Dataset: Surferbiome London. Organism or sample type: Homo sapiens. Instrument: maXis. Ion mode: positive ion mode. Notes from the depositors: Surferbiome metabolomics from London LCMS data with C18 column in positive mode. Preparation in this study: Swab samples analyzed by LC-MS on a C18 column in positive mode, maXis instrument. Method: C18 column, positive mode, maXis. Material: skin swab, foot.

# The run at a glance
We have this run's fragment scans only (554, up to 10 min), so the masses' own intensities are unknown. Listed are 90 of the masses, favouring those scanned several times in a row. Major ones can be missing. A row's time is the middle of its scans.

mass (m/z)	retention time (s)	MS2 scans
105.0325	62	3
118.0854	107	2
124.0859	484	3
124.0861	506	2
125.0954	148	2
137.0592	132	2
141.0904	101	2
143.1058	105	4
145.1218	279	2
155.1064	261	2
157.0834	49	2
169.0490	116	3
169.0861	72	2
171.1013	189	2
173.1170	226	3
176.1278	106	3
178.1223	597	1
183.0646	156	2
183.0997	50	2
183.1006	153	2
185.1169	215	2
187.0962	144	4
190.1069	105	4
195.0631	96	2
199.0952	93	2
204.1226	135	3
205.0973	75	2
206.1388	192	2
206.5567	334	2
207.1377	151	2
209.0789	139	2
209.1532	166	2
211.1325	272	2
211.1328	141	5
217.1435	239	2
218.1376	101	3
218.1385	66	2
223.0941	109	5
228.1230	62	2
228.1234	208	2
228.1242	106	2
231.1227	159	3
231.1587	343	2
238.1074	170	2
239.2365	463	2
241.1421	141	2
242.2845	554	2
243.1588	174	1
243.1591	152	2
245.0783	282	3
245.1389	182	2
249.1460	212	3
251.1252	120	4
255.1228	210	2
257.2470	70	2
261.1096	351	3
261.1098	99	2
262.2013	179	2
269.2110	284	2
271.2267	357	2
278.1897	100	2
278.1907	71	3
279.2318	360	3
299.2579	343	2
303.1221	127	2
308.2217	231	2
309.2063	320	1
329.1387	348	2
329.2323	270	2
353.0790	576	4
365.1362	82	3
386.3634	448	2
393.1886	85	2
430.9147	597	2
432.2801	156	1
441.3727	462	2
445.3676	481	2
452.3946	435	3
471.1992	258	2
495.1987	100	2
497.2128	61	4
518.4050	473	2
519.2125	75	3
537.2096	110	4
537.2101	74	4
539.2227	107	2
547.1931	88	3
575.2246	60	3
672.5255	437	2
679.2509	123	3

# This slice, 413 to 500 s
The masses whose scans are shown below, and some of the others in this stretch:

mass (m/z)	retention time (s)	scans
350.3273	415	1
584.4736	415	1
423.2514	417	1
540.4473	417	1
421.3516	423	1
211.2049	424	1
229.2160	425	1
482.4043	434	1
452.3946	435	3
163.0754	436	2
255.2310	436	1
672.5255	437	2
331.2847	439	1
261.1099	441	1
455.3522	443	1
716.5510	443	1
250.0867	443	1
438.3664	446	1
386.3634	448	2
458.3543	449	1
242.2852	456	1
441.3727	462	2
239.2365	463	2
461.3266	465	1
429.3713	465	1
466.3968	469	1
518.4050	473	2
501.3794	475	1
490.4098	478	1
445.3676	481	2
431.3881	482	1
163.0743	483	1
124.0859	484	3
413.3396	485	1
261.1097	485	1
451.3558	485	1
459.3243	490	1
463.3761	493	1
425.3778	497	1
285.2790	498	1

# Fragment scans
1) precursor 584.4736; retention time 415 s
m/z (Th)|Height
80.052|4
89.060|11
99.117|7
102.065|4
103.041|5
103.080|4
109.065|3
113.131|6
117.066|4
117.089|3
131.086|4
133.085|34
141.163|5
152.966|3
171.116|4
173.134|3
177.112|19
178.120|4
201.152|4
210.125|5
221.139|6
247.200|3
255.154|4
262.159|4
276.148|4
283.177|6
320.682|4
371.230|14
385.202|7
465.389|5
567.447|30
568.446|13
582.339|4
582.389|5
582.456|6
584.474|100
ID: [M+NH4]+ of C30H62O9; probably CCCCCCCCCCCCCCOCCOCCOCCOCCOCCOCCOCCOCCO or a near isomer.
Peaks:
  584.474 = C30H66NO9+ precursor
  567.447 = C30H63O9+ (loss of NH3)
  283.177 = C15H25NO4+•
  221.139 = C13H19NO2+•
  210.125 = C12H18O3+•
  177.112 = C8H17O4+
  171.116 = C13H15+
  141.163 = C10H21+
  133.085 = C6H13O3+
  131.086 = C10H11+
  109.065 = C7H9O+
  99.117 = C7H15+
  89.060 = C4H9O2+

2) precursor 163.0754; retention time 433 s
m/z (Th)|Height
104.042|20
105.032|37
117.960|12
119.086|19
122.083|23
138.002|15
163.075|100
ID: Best ion formula, uncertain: C10H11O2+.

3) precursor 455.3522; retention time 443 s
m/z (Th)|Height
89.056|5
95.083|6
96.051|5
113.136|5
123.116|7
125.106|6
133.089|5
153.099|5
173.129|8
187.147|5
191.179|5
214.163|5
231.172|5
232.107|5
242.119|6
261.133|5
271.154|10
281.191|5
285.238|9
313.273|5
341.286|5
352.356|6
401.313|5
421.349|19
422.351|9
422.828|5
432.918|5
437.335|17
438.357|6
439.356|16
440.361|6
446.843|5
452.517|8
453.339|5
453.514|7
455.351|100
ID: Ion formula C30H47O3+; adduct and structure open.

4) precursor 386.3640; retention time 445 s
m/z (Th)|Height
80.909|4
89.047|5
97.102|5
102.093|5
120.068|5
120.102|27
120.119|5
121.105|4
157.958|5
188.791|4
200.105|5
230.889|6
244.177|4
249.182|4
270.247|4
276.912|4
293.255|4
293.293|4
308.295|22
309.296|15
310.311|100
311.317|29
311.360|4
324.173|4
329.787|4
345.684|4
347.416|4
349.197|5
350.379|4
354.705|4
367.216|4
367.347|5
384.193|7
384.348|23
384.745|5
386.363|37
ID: Ion formula C23H48NO3+; adduct and structure open. Class: Fatty Acyls.
Peaks:
  386.363 = C23H48NO3+ precursor
  310.311 = C20H40NO+ (loss of C3H8O2)
  308.295 = C20H38NO+
  120.102 = C5H14NO2+
  97.102 = C7H13+

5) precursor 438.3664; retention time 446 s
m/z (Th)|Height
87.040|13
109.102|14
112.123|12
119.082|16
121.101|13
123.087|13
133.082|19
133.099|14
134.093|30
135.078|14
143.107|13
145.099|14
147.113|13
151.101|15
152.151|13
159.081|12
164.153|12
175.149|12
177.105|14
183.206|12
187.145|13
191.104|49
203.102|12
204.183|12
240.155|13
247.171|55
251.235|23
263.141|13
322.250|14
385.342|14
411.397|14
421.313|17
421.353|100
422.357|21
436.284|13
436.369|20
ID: Small ions: 143.107 C8H15O2+, 121.101 C9H13+.

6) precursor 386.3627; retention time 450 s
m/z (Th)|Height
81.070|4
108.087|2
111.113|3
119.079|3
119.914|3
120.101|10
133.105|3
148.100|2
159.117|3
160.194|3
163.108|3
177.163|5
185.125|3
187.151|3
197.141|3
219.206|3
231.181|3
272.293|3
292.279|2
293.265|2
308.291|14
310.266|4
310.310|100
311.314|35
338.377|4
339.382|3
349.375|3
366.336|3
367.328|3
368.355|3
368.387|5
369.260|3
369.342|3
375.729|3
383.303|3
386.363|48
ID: Ion C23H48NO3+, likely [M+H]+ of C23H47NO3; structure open. Class: Fatty Acyls.
Peaks:
  386.363 = C23H48NO3+ precursor
  310.310 = C20H40NO+ (loss of C3H8O2)
  177.163 = C13H21+
  120.101 = C5H14NO2+
Candidates for C23H47NO3 [M+H]+, with the chance of each:
  N-[2-(2-methoxyethoxy)ethyl]octadecanamide, CCCCCCCCCCCCCCCCCC(=O)NCCOCCOC 25%
  not listed 75%

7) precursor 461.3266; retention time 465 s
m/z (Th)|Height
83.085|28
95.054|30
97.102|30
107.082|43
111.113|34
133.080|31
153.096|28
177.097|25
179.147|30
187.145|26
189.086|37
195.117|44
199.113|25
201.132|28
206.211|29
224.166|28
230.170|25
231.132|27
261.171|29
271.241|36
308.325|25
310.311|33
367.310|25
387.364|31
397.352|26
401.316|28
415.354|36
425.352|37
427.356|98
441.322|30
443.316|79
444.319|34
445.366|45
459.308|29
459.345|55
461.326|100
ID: Best ion formula, uncertain: C28H45O5+. Some main peaks are unassigned, so the spectrum may be mixed.

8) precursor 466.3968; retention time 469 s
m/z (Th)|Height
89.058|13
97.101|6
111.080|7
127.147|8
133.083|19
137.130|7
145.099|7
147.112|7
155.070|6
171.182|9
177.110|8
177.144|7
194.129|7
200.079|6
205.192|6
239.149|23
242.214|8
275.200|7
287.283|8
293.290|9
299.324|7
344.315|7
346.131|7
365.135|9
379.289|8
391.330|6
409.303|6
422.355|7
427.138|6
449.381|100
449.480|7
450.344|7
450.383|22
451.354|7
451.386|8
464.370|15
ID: Small ions: 155.070 C8H11O3+, 127.147 C9H19+, 111.080 C7H11O+, 97.101 C7H13+.

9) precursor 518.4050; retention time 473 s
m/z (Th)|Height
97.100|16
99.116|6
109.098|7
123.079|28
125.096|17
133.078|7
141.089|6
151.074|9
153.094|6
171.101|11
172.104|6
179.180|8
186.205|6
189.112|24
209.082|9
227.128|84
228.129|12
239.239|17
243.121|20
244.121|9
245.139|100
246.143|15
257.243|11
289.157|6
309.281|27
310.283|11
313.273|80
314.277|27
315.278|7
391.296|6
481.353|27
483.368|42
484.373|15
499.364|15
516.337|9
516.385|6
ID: Ion formula C28H56NO7+; adduct and structure open. Class: Glycerolipids.
Peaks:
  483.368 = C28H51O6+ (loss of H2O + NH3)
  313.273 = C19H37O3+
  245.139 = C15H19NO2+•
  243.121 = C12H19O5+
  227.128 = C12H19O4+
  189.112 = C9H17O4+
  179.180 = C13H23+
  171.101 = C9H15O3+
  151.074 = C9H11O2+
  125.096 = C8H13O+
  99.116 = C7H15+
  97.100 = C7H13+

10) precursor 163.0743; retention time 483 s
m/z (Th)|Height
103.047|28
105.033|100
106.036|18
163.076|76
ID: Best ion formula, uncertain: C10H11O2+. A better scan would help confirm this.
Peaks:
  163.076 = C10H11O2+ precursor
  105.033 = C7H5O+ (loss of C3H6O)
Candidates for C10H10O2 [M+H]+, with the chance of each:
  3-methoxy-1-phenylprop-2-en-1-one, COC=CC(=O)c1ccccc1 10%
  Benzoylacetone, CC(=O)CC(=O)c1ccccc1 4%
  not listed 86%

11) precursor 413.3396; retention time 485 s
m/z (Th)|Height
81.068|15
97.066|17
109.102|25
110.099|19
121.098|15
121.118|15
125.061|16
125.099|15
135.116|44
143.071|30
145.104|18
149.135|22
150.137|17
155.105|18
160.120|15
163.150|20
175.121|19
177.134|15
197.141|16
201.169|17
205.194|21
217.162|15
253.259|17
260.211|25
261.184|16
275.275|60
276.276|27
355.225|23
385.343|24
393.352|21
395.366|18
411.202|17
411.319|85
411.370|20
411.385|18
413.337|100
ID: Best ion formula, uncertain: C28H45O2+. A better scan would help confirm this. Some main peaks are unassigned, so the spectrum may be mixed.

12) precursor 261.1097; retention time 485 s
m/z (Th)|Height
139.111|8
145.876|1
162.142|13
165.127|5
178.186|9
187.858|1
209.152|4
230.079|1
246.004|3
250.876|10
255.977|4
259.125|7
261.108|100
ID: Ion formula C13H18NaO4+; adduct and structure open. Another ion of the same compound would help confirm this.

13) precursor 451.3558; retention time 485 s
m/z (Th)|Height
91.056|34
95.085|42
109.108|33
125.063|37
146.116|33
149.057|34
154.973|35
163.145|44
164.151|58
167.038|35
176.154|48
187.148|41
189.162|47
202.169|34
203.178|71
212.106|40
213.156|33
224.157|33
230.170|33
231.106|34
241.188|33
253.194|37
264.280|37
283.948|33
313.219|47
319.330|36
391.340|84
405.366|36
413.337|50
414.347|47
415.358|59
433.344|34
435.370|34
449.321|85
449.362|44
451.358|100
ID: Best ion formula, uncertain: C31H47O2+. A better scan would help confirm this. Some main peaks are unassigned, so the spectrum may be mixed.

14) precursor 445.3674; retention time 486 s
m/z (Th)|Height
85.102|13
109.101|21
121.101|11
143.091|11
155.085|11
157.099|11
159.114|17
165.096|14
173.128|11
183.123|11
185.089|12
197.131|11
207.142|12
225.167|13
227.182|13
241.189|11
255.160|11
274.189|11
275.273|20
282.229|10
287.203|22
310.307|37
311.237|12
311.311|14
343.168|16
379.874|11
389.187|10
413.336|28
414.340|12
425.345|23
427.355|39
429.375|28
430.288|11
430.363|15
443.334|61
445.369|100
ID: Precursor loses H2O to 427.355. Small ions: 155.085 C12H11+, 121.101 C9H13+, 109.101 C8H13+, 85.102 C6H13+.

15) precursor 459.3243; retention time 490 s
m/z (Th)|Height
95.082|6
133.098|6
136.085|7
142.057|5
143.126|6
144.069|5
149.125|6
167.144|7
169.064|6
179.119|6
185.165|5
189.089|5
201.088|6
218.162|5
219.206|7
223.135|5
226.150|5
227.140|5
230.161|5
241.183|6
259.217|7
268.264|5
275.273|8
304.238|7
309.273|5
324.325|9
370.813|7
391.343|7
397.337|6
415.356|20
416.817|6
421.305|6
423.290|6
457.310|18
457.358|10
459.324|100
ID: Best ion formula, uncertain: C30H44NaO2+. Another ion of the same compound would help confirm this.

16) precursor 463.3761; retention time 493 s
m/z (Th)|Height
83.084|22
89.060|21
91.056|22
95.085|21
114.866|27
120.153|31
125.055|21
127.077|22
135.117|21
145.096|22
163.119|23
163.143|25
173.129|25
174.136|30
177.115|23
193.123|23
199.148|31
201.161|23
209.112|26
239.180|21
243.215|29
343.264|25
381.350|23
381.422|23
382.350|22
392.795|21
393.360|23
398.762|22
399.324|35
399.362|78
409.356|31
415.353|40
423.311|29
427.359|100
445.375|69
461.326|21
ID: Best ion formula, uncertain: C29H51O4+. A better scan would help confirm this. Some main peaks are unassigned, so the spectrum may be mixed.

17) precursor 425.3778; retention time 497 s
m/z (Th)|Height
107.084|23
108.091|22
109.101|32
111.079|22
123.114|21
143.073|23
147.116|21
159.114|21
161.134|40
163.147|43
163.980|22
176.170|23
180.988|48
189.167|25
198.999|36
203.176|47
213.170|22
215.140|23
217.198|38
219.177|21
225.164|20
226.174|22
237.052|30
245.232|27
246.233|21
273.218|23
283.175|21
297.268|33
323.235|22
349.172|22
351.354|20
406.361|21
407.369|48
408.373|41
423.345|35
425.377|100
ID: Best ion formula, uncertain: C30H49O+. Some main peaks are unassigned, so the spectrum may be mixed.

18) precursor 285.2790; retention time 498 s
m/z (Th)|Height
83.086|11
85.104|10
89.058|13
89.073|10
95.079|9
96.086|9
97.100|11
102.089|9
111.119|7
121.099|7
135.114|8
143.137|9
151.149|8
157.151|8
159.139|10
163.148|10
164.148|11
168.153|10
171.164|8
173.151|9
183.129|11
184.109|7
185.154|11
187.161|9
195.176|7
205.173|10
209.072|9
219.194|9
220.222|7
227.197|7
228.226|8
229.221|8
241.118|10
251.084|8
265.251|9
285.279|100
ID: Best ion formula, uncertain: C18H37O2+.

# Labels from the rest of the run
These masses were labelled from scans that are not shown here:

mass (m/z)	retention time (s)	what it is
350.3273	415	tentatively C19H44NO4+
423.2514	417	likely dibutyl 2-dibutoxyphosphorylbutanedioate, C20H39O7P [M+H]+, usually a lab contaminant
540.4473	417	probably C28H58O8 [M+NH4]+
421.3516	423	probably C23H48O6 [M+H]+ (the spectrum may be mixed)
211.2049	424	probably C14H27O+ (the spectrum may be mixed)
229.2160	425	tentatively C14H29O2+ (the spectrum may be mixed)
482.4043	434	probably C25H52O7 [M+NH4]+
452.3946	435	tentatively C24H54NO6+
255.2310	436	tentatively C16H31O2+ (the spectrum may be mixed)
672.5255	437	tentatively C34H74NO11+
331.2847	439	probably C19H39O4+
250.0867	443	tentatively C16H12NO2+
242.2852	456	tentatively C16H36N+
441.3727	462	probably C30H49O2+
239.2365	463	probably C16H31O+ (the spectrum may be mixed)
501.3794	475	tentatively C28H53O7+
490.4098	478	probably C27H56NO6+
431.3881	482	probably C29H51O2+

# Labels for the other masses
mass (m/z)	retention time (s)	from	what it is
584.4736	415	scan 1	likely CCCCCCCCCCCCCCOCCOCCOCCOCCOCCOCCOCCOCCO or an isomer, C30H62O9 [M+NH4]+, usually a lab contaminant
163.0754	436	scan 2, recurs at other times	tentatively C10H11O2+ (perhaps background, or a peak's tail)
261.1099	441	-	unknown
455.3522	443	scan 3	probably C30H47O3+
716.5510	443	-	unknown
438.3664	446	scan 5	unknown
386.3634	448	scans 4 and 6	probably C23H47NO3 [M+H]+
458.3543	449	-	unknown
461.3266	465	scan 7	tentatively C28H45O5+ (the spectrum may be mixed)
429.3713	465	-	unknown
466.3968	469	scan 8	unknown
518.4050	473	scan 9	C28H56NO7+
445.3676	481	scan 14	unknown
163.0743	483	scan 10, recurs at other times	tentatively C10H11O2+ (perhaps background, or a peak's tail)
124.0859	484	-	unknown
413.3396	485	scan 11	tentatively C28H45O2+ (the spectrum may be mixed)
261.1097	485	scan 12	probably C13H18NaO4+
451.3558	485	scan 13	tentatively C31H47O2+ (the spectrum may be mixed)
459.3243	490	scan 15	tentatively C30H44NaO2+
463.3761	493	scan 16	tentatively C29H51O4+ (the spectrum may be mixed)
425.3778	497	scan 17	tentatively C30H49O+ (the spectrum may be mixed)
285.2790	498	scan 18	tentatively C18H37O2+